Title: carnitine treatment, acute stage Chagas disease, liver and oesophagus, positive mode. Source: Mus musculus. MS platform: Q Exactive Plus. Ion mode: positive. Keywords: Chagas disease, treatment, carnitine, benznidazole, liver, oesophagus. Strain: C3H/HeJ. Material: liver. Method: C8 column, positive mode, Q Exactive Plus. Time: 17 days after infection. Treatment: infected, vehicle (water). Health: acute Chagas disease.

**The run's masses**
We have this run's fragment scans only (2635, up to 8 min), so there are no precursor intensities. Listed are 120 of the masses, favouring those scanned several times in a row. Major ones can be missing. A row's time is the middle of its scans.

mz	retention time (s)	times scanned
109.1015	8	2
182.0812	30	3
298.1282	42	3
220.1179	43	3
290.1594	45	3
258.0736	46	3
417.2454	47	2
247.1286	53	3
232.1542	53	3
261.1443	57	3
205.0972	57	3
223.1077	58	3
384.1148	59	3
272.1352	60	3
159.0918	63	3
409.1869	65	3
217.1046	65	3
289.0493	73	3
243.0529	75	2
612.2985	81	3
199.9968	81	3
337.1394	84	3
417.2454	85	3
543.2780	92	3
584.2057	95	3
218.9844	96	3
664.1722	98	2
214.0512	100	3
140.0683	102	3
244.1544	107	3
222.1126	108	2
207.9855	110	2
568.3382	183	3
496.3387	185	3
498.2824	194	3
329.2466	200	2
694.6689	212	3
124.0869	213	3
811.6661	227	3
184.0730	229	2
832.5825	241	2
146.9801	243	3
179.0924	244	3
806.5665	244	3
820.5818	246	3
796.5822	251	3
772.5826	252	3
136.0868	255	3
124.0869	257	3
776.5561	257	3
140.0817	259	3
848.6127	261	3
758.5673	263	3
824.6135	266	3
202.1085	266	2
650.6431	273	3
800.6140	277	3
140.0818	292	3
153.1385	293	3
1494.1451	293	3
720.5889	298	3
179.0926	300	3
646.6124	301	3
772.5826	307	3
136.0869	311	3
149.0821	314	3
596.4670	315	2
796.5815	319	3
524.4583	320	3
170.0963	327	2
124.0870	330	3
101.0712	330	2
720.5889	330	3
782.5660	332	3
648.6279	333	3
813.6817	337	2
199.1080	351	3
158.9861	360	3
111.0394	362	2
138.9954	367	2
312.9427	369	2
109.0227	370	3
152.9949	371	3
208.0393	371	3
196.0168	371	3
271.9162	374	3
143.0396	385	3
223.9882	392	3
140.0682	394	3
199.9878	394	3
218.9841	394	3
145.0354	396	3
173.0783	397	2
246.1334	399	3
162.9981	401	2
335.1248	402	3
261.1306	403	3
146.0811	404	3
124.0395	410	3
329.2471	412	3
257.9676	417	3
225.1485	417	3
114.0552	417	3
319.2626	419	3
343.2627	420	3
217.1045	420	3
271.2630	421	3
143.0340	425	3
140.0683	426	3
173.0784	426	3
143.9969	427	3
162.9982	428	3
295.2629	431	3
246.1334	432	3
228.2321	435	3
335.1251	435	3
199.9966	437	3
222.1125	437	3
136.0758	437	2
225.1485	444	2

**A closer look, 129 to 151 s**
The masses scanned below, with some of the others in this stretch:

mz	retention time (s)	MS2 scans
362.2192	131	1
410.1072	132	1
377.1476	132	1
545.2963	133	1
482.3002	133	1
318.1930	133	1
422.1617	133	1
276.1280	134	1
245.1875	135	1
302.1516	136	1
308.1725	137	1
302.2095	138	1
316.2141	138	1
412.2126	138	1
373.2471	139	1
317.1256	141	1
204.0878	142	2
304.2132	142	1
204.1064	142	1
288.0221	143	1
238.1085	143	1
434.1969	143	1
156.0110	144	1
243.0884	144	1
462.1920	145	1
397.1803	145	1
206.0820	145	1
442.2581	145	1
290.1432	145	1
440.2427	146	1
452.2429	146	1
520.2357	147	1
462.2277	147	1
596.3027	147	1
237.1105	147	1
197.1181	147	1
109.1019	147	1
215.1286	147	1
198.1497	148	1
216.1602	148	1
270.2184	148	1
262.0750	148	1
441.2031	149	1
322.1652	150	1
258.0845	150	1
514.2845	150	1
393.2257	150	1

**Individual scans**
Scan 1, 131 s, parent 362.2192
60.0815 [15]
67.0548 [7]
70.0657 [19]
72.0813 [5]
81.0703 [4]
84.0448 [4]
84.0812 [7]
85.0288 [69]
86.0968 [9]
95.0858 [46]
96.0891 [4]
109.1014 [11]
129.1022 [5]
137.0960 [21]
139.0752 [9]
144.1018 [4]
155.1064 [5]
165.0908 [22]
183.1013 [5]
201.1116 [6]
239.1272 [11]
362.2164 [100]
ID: Lipid CAR 10:1;O3 (C17H31NO7, [M+H]+); chains and positions are not fixed. (p = 0.97).
Annotated peaks:
  60.0815 C3H10N+
  67.0548 C5H7+
  70.0657 C4H8N+
  72.0813 C4H10N+
  81.0703 C6H9+
  84.0448 C4H6NO+
  84.0812 C5H10N+
  85.0288 C4H5O2+
  86.0968 C5H12N+
  95.0858 C7H11+
  109.1014 C8H13+
  137.0960 C9H13O+
  139.0752 C8H11O2+
  144.1018 C7H14NO2+
  155.1064 C9H15O2+
  165.0908 C10H13O2+
  183.1013 C10H15O3+ (C7H17NO4 lost)
  201.1116 C10H17O4+ (C7H15NO3 lost)
  362.2164 precursor

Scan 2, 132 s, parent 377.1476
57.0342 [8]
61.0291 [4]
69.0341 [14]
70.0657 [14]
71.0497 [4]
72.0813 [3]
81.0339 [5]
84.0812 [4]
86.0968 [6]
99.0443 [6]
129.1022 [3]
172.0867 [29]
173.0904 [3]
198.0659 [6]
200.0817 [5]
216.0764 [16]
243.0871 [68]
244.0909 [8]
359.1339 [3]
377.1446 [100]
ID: Riboflavin, C17H20N4O6, [M+H]+, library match (level 2). SMILES Cc1cc2nc3c(=O)[nH]c(=O)nc-3n(CC(O)C(O)C(O)CO)c2cc1C.
Annotated peaks:
  57.0342 C3H5O+
  61.0291 C2H5O2+
  69.0341 C4H5O+
  71.0497 C4H7O+
  81.0339 C5H5O+
  99.0443 C5H7O2+
  172.0867 C10H10N3+
  198.0659 C11H8N3O+ (C6H13NO5 lost)
  200.0817 C11H10N3O+ (C6H11NO5 lost)
  216.0764 C11H10N3O2+ (C6H11NO4 lost)
  359.1339 C17H19N4O5+ (H2O lost)
  377.1446 precursor

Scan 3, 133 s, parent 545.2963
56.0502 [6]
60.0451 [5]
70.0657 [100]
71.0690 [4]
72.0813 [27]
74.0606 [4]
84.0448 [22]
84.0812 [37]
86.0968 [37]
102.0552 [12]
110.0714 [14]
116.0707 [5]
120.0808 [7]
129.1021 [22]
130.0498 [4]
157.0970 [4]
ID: Low-mass fragments fit 120.0808 C8H10N+, 102.0552 C4H8NO2+, 86.0968 C5H12N+, 84.0812 C5H10N+, 84.0448 C4H6NO+, 72.0813 C4H10N+, 70.0657 C4H8N+, 56.0502 C3H6N+. Possible markers: 86.0968 (leucine or isoleucine immonium), 84.0812 (lysine or pipecolate immonium), 84.0448 (glutamate or glutamine fragment). No confident formula. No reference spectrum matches.

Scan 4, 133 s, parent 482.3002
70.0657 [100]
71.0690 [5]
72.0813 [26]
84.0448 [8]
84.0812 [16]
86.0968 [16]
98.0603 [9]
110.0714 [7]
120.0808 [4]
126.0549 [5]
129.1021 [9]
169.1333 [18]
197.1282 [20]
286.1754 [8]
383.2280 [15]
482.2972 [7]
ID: C23H40N5O6+; most likely C23H39N5O6 as [M+H]+. No structure assigned. (p = 0.91). Likely class: Polypeptides.
Annotated peaks:
  70.0657 C4H8N+
  72.0813 C4H10N+
  84.0448 C4H6NO+
  84.0812 C5H10N+
  86.0968 C5H12N+
  98.0603 C5H8NO+
  110.0714 C5H8N3+
  120.0808 C8H10N+
  126.0549 C6H8NO2+
  129.1021 C6H13N2O+
  169.1333 C9H17N2O+
  197.1282 C10H17N2O2+
  286.1754 C13H24N3O4+ (C10H16N2O2 lost)
  383.2280 C18H31N4O5+ (C5H9NO lost)
  482.2972 precursor
Possible structures for C23H39N5O6 [M+H]+ (probability):
  0.17 CC(NC(=O)C(NC(=O)C1CCCN1C(=O)C1CCCN1C(=O)C(N)C(C)C)C(C)C)C(=O)O (in silico)
  0.83 not listed

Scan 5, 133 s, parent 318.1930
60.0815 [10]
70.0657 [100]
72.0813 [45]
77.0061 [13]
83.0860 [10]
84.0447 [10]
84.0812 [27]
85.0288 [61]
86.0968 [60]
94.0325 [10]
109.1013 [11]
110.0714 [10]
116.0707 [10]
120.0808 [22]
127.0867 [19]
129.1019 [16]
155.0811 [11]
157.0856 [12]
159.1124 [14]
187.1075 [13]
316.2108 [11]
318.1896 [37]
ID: A weak lead: CAR 8:1;O2, C15H27NO6, [M+H]+. (p = 0.58).
Annotated peaks:
  60.0815 C3H10N+
  70.0657 C4H8N+
  72.0813 C4H10N+
  83.0860 C6H11+
  84.0447 C4H6NO+
  84.0812 C5H10N+
  85.0288 C4H5O2+
  86.0968 C5H12N+
  109.1013 C8H13+
  116.0707 C5H10NO2+
  120.0808 C8H10N+
  157.0856 C8H13O3+ (C7H15NO3 lost)
  318.1896 precursor

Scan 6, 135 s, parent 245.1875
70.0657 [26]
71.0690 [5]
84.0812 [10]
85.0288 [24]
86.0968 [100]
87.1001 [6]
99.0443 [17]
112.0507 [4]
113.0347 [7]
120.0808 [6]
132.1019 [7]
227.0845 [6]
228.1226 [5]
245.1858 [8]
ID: Low-mass fragments fit 86.0968 C5H12N+, 85.0288 C4H5O2+, 84.0812 C5H10N+, 70.0657 C4H8N+. Possible markers: 86.0968 (leucine or isoleucine immonium), 70.0657 (proline immonium). No confident formula. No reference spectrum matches.

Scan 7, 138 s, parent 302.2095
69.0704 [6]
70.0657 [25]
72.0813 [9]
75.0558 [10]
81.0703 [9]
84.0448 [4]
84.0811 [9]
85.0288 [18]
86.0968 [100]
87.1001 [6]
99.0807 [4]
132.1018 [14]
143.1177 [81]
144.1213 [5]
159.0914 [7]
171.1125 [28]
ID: C14H28N3O4+; most likely C14H27N3O4 as [M+H]+. No structure assigned. (p = 0.95).
Annotated peaks:
  69.0704 C5H9+
  70.0657 C4H8N+
  72.0813 C4H10N+
  75.0558 C2H7N2O+
  81.0703 C6H9+
  84.0448 C4H6NO+
  84.0811 C5H10N+
  85.0288 C4H5O2+
  86.0968 C5H12N+
  99.0807 C6H11O+
  132.1018 C6H14NO2+ (C8H14N2O2 lost)
  143.1177 C7H15N2O+ (C7H13NO3 lost)
  159.0914 C10H11N2+
  171.1125 C8H15N2O2+ (C6H13NO2 lost)
Possible structures for C14H27N3O4 [M+H]+ (probability):
  0.17 Gly-Ile-Ile, CCC(C)C(NC(=O)C(NC(=O)CN)C(C)CC)C(=O)O
  0.05 Gly-Leu-Ile, CCC(C)C(NC(=O)C(CC(C)C)NC(=O)CN)C(=O)O
  0.04 Gly-Ile-Leu, CCC(C)C(NC(=O)CN)C(=O)NC(CC(C)C)C(=O)O
  0.74 not listed

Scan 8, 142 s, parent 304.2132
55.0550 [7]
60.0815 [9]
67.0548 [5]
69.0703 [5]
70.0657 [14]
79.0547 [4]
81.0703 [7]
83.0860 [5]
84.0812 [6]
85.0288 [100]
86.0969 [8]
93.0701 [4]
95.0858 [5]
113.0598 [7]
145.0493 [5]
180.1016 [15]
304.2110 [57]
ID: acylcarnitine; CAR 8:0;O; C15H29NO5; [M+H]+. Only the carbons, unsaturation and extra oxygens of the chain are known.
Annotated peaks:
  55.0550 C4H7+
  60.0815 C3H10N+
  67.0548 C5H7+
  69.0703 C5H9+
  70.0657 C4H8N+
  79.0547 C6H7+
  81.0703 C6H9+
  83.0860 C6H11+
  84.0812 C5H10N+
  85.0288 C4H5O2+
  86.0969 C5H12N+
  93.0701 C7H9+
  95.0858 C7H11+
  113.0598 C6H9O2+ (C9H21NO3 lost)
  145.0493 C6H9O4+ (C9H21NO lost)
  304.2110 precursor

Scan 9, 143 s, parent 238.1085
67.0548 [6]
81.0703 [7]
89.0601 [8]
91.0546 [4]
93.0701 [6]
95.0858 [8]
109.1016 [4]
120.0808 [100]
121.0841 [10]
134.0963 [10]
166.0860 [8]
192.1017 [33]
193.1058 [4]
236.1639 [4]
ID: C12H16NO4+; most likely C12H15NO4 as [M+H]+. No structure assigned. (p = 0.92).
Annotated peaks:
  67.0548 C5H7+ (C7H9NO4 lost)
  81.0703 C6H9+ (C6H7NO4 lost)
  89.0601 C4H9O2+ (C8H7NO2 lost)
  91.0546 C7H7+ (C5H9NO4 lost)
  93.0701 C7H9+ (C5H7NO4 lost)
  95.0858 C7H11+ (C5H5NO4 lost)
  109.1016 C8H13+ (C4H3NO4 lost)
  120.0808 C8H10N+ (C4H6O4 lost)
  134.0963 C9H12N+ (C3H4O4 lost)
  166.0860 C9H12NO2+ (C3H4O2 lost)
  192.1017 C11H14NO2+ (CH2O2 lost)
Possible structures for C12H15NO4 [M+H]+ (probability):
  0.21 N-lactoyl-phenylalanine, CC(O)C(=O)NC(Cc1ccccc1)C(=O)O
  0.79 not listed

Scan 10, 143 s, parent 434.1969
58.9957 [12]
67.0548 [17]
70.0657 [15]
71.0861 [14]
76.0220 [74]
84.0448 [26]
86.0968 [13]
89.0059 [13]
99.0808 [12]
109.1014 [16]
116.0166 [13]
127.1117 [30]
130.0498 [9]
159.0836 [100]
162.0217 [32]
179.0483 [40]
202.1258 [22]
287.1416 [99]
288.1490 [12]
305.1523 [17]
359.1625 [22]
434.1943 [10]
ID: C18H32N3O7S+; most likely C18H31N3O7S as [M+H]+. No structure assigned. (p = 0.97). Likely class: Carboxylic acids and derivatives.
Annotated peaks:
  58.9957 C2H3S+
  67.0548 C5H7+
  70.0657 C4H8N+
  71.0861 C5H11+
  76.0220 C2H6NS+
  84.0448 C4H6NO+
  86.0968 C5H12N+
  89.0059 C3H5OS+
  99.0808 C6H11O+
  109.1014 C8H13+
  116.0166 C4H6NOS+
  127.1117 C8H15O+
  130.0498 C5H8NO3+
  159.0836 C8H15OS+
  162.0217 C5H8NO3S+
  179.0483 C5H11N2O3S+
  202.1258 C10H20NOS+
  287.1416 C13H23N2O3S+ (C5H9NO4 lost)
  305.1523 C13H25N2O4S+ (C5H7NO3 lost)
  359.1625 C16H27N2O5S+ (C2H5NO2 lost)
  434.1943 precursor
Possible structures for C18H31N3O7S [M+H]+ (probability):
  0.21 CCCCCC(=O)CCSCC(NC(=O)CCC(N)C(=O)O)C(=O)NCC(=O)O (in silico)
  0.79 not listed

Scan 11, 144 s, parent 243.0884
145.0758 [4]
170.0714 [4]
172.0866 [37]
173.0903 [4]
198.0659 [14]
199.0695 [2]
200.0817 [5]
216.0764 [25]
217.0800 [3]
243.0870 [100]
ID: Neutral formula C12H10N4O2 ([M+H]+); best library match lumichrome, SMILES Cc1cc2nc3[nH]c(=O)[nH]c(=O)c3nc2cc1C.
Annotated peaks:
  145.0758 C9H9N2+ (C3H2N2O2 lost)
  170.0714 C10H8N3+ (C2H3NO2 lost)
  172.0866 C10H10N3+ (C2HNO2 lost)
  198.0659 C11H8N3O+ (CH3NO lost)
  200.0817 C11H10N3O+ (HNCO lost)
  216.0764 C11H10N3O2+ (HCN lost)
  243.0870 precursor

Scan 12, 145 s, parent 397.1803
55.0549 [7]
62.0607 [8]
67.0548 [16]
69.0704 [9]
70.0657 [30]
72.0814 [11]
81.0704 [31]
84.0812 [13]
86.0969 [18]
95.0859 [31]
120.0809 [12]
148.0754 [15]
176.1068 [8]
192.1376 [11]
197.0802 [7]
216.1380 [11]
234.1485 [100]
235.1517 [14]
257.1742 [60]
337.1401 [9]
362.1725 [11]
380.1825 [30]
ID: Low-mass fragments fit 120.0809 C8H10N+, 95.0859 C7H11+, 86.0969 C5H12N+, 84.0812 C5H10N+, 81.0704 C6H9+, 72.0814 C4H10N+, 70.0657 C4H8N+, 69.0704 C5H9+, 67.0548 C5H7+, 62.0607 C2H8NO+, 55.0549 C4H7+. Possible markers: 86.0969 (leucine or isoleucine immonium), 70.0657 (proline immonium). No confident formula. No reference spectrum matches.

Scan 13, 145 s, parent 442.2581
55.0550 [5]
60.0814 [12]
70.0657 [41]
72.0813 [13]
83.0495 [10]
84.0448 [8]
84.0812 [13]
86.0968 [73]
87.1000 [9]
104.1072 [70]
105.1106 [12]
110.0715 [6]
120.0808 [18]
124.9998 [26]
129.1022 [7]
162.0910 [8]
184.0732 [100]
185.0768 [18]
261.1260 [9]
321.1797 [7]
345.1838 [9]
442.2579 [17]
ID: Low-mass fragments fit 120.0808 C8H10N+, 104.1072 C5H14NO+, 86.0968 C5H12N+, 84.0812 C5H10N+, 84.0448 C4H6NO+, 83.0495 C5H7O+, 72.0813 C4H10N+, 70.0657 C4H8N+, 60.0814 C3H10N+, 55.0550 C4H7+. Possible markers: 120.0808 (phenylalanine immonium), 104.1072 (choline), 70.0657 (proline immonium). No confident formula. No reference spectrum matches.

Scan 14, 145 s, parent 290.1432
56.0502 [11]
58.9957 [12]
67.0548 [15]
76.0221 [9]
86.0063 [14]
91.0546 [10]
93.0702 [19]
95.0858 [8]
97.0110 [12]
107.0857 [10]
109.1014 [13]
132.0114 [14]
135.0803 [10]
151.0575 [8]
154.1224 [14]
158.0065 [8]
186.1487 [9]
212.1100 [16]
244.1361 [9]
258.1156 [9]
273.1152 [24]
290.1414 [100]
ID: C13H24NO4S+; most likely C13H23NO4S as [M+H]+. No structure assigned. (p = 0.99).
Annotated peaks:
  56.0502 C3H6N+
  58.9957 C2H3S+
  67.0548 C5H7+
  76.0221 C2H6NS+
  86.0063 C3H4NS+
  91.0546 C7H7+
  93.0702 C7H9+ (C6H15NO4S lost)
  95.0858 C7H11+ (C6H13NO4S lost)
  97.0110 C5H5S+ (C8H19NO4 lost)
  107.0857 C8H11+ (C5H13NO4S lost)
  109.1014 C8H13+ (C5H11NO4S lost)
  132.0114 C4H6NO2S+ (C9H18O2 lost)
  135.0803 C9H11O+
  151.0575 C9H11S+
  154.1224 C9H16NO+ (C4H8O3S lost)
  186.1487 C10H20NO2+ (C3H4O2S lost)
  212.1100 C11H18NOS+ (C2H6O3 lost)
  244.1361 C12H22NO2S+ (CH2O2 lost)
  258.1156 C12H20NO3S+ (CH4O lost)
  273.1152 C13H21O4S+ (NH3 lost)
  290.1414 precursor
Possible structures for C13H23NO4S [M+H]+ (probability):
  0.19 COC(=O)CCCCCCCC1NC(C(=O)O)CS1 (in silico)
  0.81 not listed

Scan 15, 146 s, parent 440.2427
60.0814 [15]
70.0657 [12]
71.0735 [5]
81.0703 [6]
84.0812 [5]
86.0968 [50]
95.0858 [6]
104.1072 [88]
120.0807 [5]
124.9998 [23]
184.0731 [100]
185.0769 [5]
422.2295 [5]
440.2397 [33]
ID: A weak lead: PC 11:0, C19H38NO8P, [M+H]+. (p = 0.94).
Annotated peaks:
  60.0814 C3H10N+
  70.0657 C4H8N+
  81.0703 C6H9+
  84.0812 C5H10N+
  86.0968 C5H12N+
  95.0858 C7H11+
  104.1072 C5H14NO+
  120.0807 C8H10N+
  124.9998 C2H6O4P+
  184.0731 C5H15NO4P+
  422.2295 C19H37NO7P+ (H2O lost)
  440.2397 precursor

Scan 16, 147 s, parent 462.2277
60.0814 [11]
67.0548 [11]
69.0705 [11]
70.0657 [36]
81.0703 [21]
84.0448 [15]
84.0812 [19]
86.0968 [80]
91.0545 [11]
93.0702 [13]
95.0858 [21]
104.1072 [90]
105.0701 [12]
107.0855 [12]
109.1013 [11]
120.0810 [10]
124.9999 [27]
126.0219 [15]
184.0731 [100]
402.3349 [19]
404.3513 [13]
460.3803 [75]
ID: Appears at about the same time as scan 15, and together they fit one molecule, C19H38NO8P, as [M+H]+ there and [M+Na]+ here. Going by this scan only: Low-mass fragments fit 120.0810 C8H10N+, 109.1013 C8H13+, 107.0855 C8H11+, 105.0701 C8H9+, 104.1072 C5H14NO+, 95.0858 C7H11+, 93.0702 C7H9+, 91.0545 C7H7+, 86.0968 C5H12N+, 84.0812 C5H10N+, 84.0448 C4H6NO+, 81.0703 C6H9+, 70.0657 C4H8N+, 69.0705 C5H9+, 67.0548 C5H7+, 60.0814 C3H10N+. Possible markers: 104.1072 (choline), 84.0812 (lysine or pipecolate immonium), 70.0657 (proline immonium). No confident formula. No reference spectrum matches.

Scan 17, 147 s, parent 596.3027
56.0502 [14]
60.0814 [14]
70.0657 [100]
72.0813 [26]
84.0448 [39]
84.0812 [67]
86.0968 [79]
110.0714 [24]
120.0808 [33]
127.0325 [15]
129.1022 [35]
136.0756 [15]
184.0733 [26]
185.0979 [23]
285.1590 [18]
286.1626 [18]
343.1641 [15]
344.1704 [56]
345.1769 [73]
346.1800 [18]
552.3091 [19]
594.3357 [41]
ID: C26H50N3O8S2+; most likely C13H23NO4S as [2M+NH4]+. No structure assigned. This ion alone may not settle the call. (p = 0.92).
Annotated peaks:
  56.0502 C3H6N+
  60.0814 C3H10N+
  70.0657 C4H8N+
  72.0813 C4H10N+
  84.0448 C4H6NO+
  84.0812 C5H10N+
  86.0968 C5H12N+
  110.0714 C5H8N3+
  120.0808 C8H10N+
  127.0325 C5H7N2S+
  129.1022 C6H13N2O+
  136.0756 C8H10NO+
  285.1590 C17H21N2O2+
  345.1769 C16H27NO7+•

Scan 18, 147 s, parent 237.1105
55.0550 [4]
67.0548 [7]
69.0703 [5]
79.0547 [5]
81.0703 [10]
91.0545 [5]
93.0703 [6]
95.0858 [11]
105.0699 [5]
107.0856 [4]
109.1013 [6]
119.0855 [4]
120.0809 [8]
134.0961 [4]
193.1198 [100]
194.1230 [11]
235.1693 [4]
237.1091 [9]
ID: Ion formula probably C11H18NaO4+. This ion alone may not settle the call. (p = 0.79).
Annotated peaks:
  55.0550 C4H7+ (C7H11NaO4 lost)
  67.0548 C5H7+ (C6H11NaO4 lost)
  69.0703 C5H9+ (C6H9NaO4 lost)
  79.0547 C6H7+ (C5H11NaO4 lost)
  81.0703 C6H9+ (C5H9NaO4 lost)
  91.0545 C7H7+
  93.0703 C7H9+ (C4H9NaO4 lost)
  95.0858 C7H11+ (C4H7NaO4 lost)
  105.0699 C8H9+
  107.0856 C8H11+ (C3H7NaO4 lost)
  109.1013 C8H13+ (C3H5NaO4 lost)
  119.0855 C9H11+
  193.1198 C10H18NaO2+ (CO2 lost)
  237.1091 precursor

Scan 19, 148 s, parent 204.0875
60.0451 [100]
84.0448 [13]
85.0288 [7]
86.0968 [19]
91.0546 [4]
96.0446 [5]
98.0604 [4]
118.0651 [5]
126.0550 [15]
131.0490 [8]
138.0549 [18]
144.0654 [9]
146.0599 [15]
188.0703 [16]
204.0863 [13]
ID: Ion formula probably C8H14NO5+. A better scan would help confirm this. (p = 0.85).
Annotated peaks:
  60.0451 C2H6NO+ (C6H8O4 lost)
  84.0448 C4H6NO+ (C4H8O4 lost)
  85.0288 C4H5O2+ (C4H9NO3 lost)
  86.0968 C5H12N+ (C3H2O5 lost)
  91.0546 C7H7+
  96.0446 C5H6NO+ (C3H8O4 lost)
  98.0604 C5H8NO+ (C3H6O4 lost)
  126.0550 C6H8NO2+ (C2H6O3 lost)
  138.0549 C7H8NO2+
  144.0654 C6H10NO3+ (C2H4O2 lost)
  204.0863 precursor
Possible structures for C8H15NO6 [M+H-H2O]+ (probability):
  0.08 N-Acetyl-glucopyranosylamine, CC(=O)NC1OC(CO)C(O)C(O)C1O
  0.03 N-acetylglucosamine, CC(=O)NC1C(O)OC(CO)C(O)C1O
  0.89 not listed

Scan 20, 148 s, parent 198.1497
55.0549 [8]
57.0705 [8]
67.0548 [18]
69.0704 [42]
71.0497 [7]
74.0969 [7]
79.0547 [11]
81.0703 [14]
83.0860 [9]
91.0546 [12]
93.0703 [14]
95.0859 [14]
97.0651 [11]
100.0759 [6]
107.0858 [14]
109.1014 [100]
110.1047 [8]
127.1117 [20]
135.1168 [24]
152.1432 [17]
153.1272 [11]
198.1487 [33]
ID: Ion formula C11H20NO2+; adduct and structure open. (p = 0.96).
Annotated peaks:
  55.0549 C4H7+ (C7H13NO2 lost)
  57.0705 C4H9+ (C7H11NO2 lost)
  67.0548 C5H7+ (C6H13NO2 lost)
  69.0704 C5H9+ (C6H11NO2 lost)
  71.0497 C4H7O+ (C7H13NO lost)
  74.0969 C4H12N+ (C7H8O2 lost)
  79.0547 C6H7+ (C5H13NO2 lost)
  81.0703 C6H9+ (C5H11NO2 lost)
  83.0860 C6H11+ (C5H9NO2 lost)
  91.0546 C7H7+
  93.0703 C7H9+ (C4H11NO2 lost)
  95.0859 C7H11+ (C4H9NO2 lost)
  97.0651 C6H9O+ (C5H11NO lost)
  100.0759 C5H10NO+ (C6H10O lost)
  107.0858 C8H11+ (C3H9NO2 lost)
  109.1014 C8H13+ (C3H7NO2 lost)
  127.1117 C8H15O+ (C3H5NO lost)
  135.1168 C10H15+ (CH5NO2 lost)
  152.1432 C10H18N+ (CH2O2 lost)
  153.1272 C10H17O+ (CH3NO lost)
  198.1487 precursor

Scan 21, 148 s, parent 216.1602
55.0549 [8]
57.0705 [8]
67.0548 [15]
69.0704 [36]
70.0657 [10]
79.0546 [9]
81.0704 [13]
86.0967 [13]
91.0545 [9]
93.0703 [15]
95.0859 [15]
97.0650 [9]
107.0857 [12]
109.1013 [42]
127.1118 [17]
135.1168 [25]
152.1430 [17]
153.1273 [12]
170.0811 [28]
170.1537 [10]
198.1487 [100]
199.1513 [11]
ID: Ion formula C11H22NO3+; adduct and structure open. (p = 0.92).
Annotated peaks:
  55.0549 C4H7+ (C7H15NO3 lost)
  57.0705 C4H9+ (C7H13NO3 lost)
  67.0548 C5H7+ (C6H15NO3 lost)
  69.0704 C5H9+ (C6H13NO3 lost)
  70.0657 C4H8N+ (C7H14O3 lost)
  79.0546 C6H7+
  81.0704 C6H9+ (C5H13NO3 lost)
  86.0967 C5H12N+ (C6H10O3 lost)
  91.0545 C7H7+
  93.0703 C7H9+
  95.0859 C7H11+ (C4H11NO3 lost)
  97.0650 C6H9O+ (C5H13NO2 lost)
  107.0857 C8H11+
  109.1013 C8H13+ (C3H9NO3 lost)
  127.1118 C8H15O+ (C3H7NO2 lost)
  135.1168 C10H15+
  152.1430 C10H18N+ (CH2O2 + H2O lost)
  153.1273 C10H17O+ (CH5NO2 lost)
  170.1537 C10H20NO+ (CH2O2 lost)
  198.1487 C11H20NO2+ (H2O lost)

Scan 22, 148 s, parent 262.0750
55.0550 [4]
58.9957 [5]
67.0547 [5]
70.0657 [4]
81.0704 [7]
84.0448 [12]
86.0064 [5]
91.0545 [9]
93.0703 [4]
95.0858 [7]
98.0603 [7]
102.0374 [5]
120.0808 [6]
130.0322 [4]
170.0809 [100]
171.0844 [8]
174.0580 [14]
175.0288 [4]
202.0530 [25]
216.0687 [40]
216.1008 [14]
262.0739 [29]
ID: Ion formula C10H16NO5S+; adduct and structure open. (p = 0.97).
Annotated peaks:
  55.0550 C4H7+
  58.9957 C2H3S+
  67.0547 C5H7+ (C5H9NO5S lost)
  70.0657 C4H8N+ (C6H8O5S lost)
  81.0704 C6H9+ (C4H7NO5S lost)
  84.0448 C4H6NO+ (C6H10O4S lost)
  86.0064 C3H4NS+ (C7H12O5 lost)
  91.0545 C7H7+ (C3H9NO5S lost)
  93.0703 C7H9+ (C3H7NO5S lost)
  95.0858 C7H11+ (C3H5NO5S lost)
  98.0603 C5H8NO+ (C5H8O4S lost)
  102.0374 C4H8NS+ (C6H8O5 lost)
  120.0808 C8H10N+ (C2H6O5S lost)
  130.0322 C5H8NOS+ (C5H8O4 lost)
  170.0809 C8H12NO3+ (C2H4O2S lost)
  174.0580 C7H12NO2S+ (C3H4O3 lost)
  202.0530 C8H12NO3S+ (C2H4O2 lost)
  216.0687 C9H14NO3S+ (CH2O2 lost)
  262.0739 precursor
Possible structures for C10H17NO6S [M+H-H2O]+ (probability):
  0.06 O=C(O)CCCC(NC(CCS)C(=O)O)C(=O)O
  0.04 CSCCC(NC(CCC(=O)O)C(=O)O)C(=O)O
  0.90 not listed

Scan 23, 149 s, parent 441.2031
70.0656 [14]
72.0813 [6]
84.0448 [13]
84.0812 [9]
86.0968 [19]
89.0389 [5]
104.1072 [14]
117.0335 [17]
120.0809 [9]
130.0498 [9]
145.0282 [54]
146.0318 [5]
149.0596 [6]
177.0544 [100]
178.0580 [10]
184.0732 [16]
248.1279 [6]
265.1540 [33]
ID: Diferuloyl putrescine, COc1cc(C=CC(=O)NCCCCNC(=O)C=Cc2ccc(O)c(OC)c2)ccc1O; C24H28N2O6, [M+H]+. No standard was run. (p = 0.90). Likely class: Cinnamic acids and derivatives.
Annotated peaks:
  70.0656 C4H8N+
  72.0813 C4H10N+
  84.0448 C4H6NO+
  84.0812 C5H10N+
  86.0968 C5H12N+
  89.0389 C7H5+
  104.1072 C5H14NO+
  117.0335 C8H5O+
  120.0809 C8H10N+
  130.0498 C5H8NO3+
  145.0282 C9H5O2+
  149.0596 C9H9O2+
  177.0544 C10H9O3+ feruloyl acylium
  248.1279 C14H18NO3+ (C10H11NO3 lost)
  265.1540 C14H21N2O3+ (C10H8O3 lost)
Possible structures for C24H28N2O6 [M+H]+ (probability):
  0.90 Diferuloyl putrescine, COc1cc(C=CC(=O)NCCCCNC(=O)C=Cc2ccc(O)c(OC)c2)ccc1O
  0.10 not listed

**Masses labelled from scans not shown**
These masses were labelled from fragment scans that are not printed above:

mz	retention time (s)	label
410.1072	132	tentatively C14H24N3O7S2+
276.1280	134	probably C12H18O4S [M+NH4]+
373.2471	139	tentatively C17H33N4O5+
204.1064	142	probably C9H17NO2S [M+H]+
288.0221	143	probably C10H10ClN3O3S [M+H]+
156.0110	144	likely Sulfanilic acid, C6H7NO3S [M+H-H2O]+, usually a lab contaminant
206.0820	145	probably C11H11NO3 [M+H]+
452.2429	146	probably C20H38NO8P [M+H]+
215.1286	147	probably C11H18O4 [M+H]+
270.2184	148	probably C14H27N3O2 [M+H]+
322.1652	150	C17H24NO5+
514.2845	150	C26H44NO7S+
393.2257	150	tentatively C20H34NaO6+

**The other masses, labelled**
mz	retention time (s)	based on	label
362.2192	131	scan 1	CAR 10:1;O3, C17H31NO7 [M+H]+
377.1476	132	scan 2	putatively Riboflavin, C17H20N4O6 [M+H]+
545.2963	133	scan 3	unknown
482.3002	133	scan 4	probably C23H39N5O6 [M+H]+
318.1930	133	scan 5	tentatively CAR 8:1;O2, C15H27NO6 [M+H]+
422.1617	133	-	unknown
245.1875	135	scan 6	unknown
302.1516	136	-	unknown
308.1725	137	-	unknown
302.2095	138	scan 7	probably C14H27N3O4 [M+H]+
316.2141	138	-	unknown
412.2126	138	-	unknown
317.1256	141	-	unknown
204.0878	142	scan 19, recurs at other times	tentatively C8H14NO5+ (perhaps background, or a peak's tail)
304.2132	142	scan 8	CAR 8:0;O, C15H29NO5 [M+H]+
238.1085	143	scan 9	probably C12H15NO4 [M+H]+
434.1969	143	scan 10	probably C18H31N3O7S [M+H]+
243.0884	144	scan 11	putatively lumichrome, C12H10N4O2 [M+H]+
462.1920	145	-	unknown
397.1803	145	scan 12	unknown
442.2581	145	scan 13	unknown
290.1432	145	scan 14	probably C13H23NO4S [M+H]+
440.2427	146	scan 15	tentatively PC 11:0, C19H38NO8P [M+H]+
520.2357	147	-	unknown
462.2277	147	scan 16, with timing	probably [M+Na]+ of the molecule that gives 440.2427 (tentatively PC 11:0)
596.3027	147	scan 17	probably C13H23NO4S [2M+NH4]+
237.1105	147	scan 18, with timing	probably [M+Na]+ of the molecule that gives 215.1286 (C11H18O4)
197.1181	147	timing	probably [M+H-H2O]+ of the molecule that gives 215.1286 (C11H18O4)
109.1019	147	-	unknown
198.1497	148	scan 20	C11H20NO2+
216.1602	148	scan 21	C11H22NO3+
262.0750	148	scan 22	C10H16NO5S+
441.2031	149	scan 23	Diferuloyl putrescine, C24H28N2O6 [M+H]+
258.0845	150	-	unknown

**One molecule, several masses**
- At 146 s, 2 masses probably come from one molecule, tentatively PC 11:0 (C19H38NO8P): 440.2427 [M+H]+ and 462.2277 [M+Na]+.
- At 147 s, 3 masses probably come from one molecule, C11H18O4: 215.1286 [M+H]+, 237.1105 [M+Na]+ and 197.1181 [M+H-H2O]+.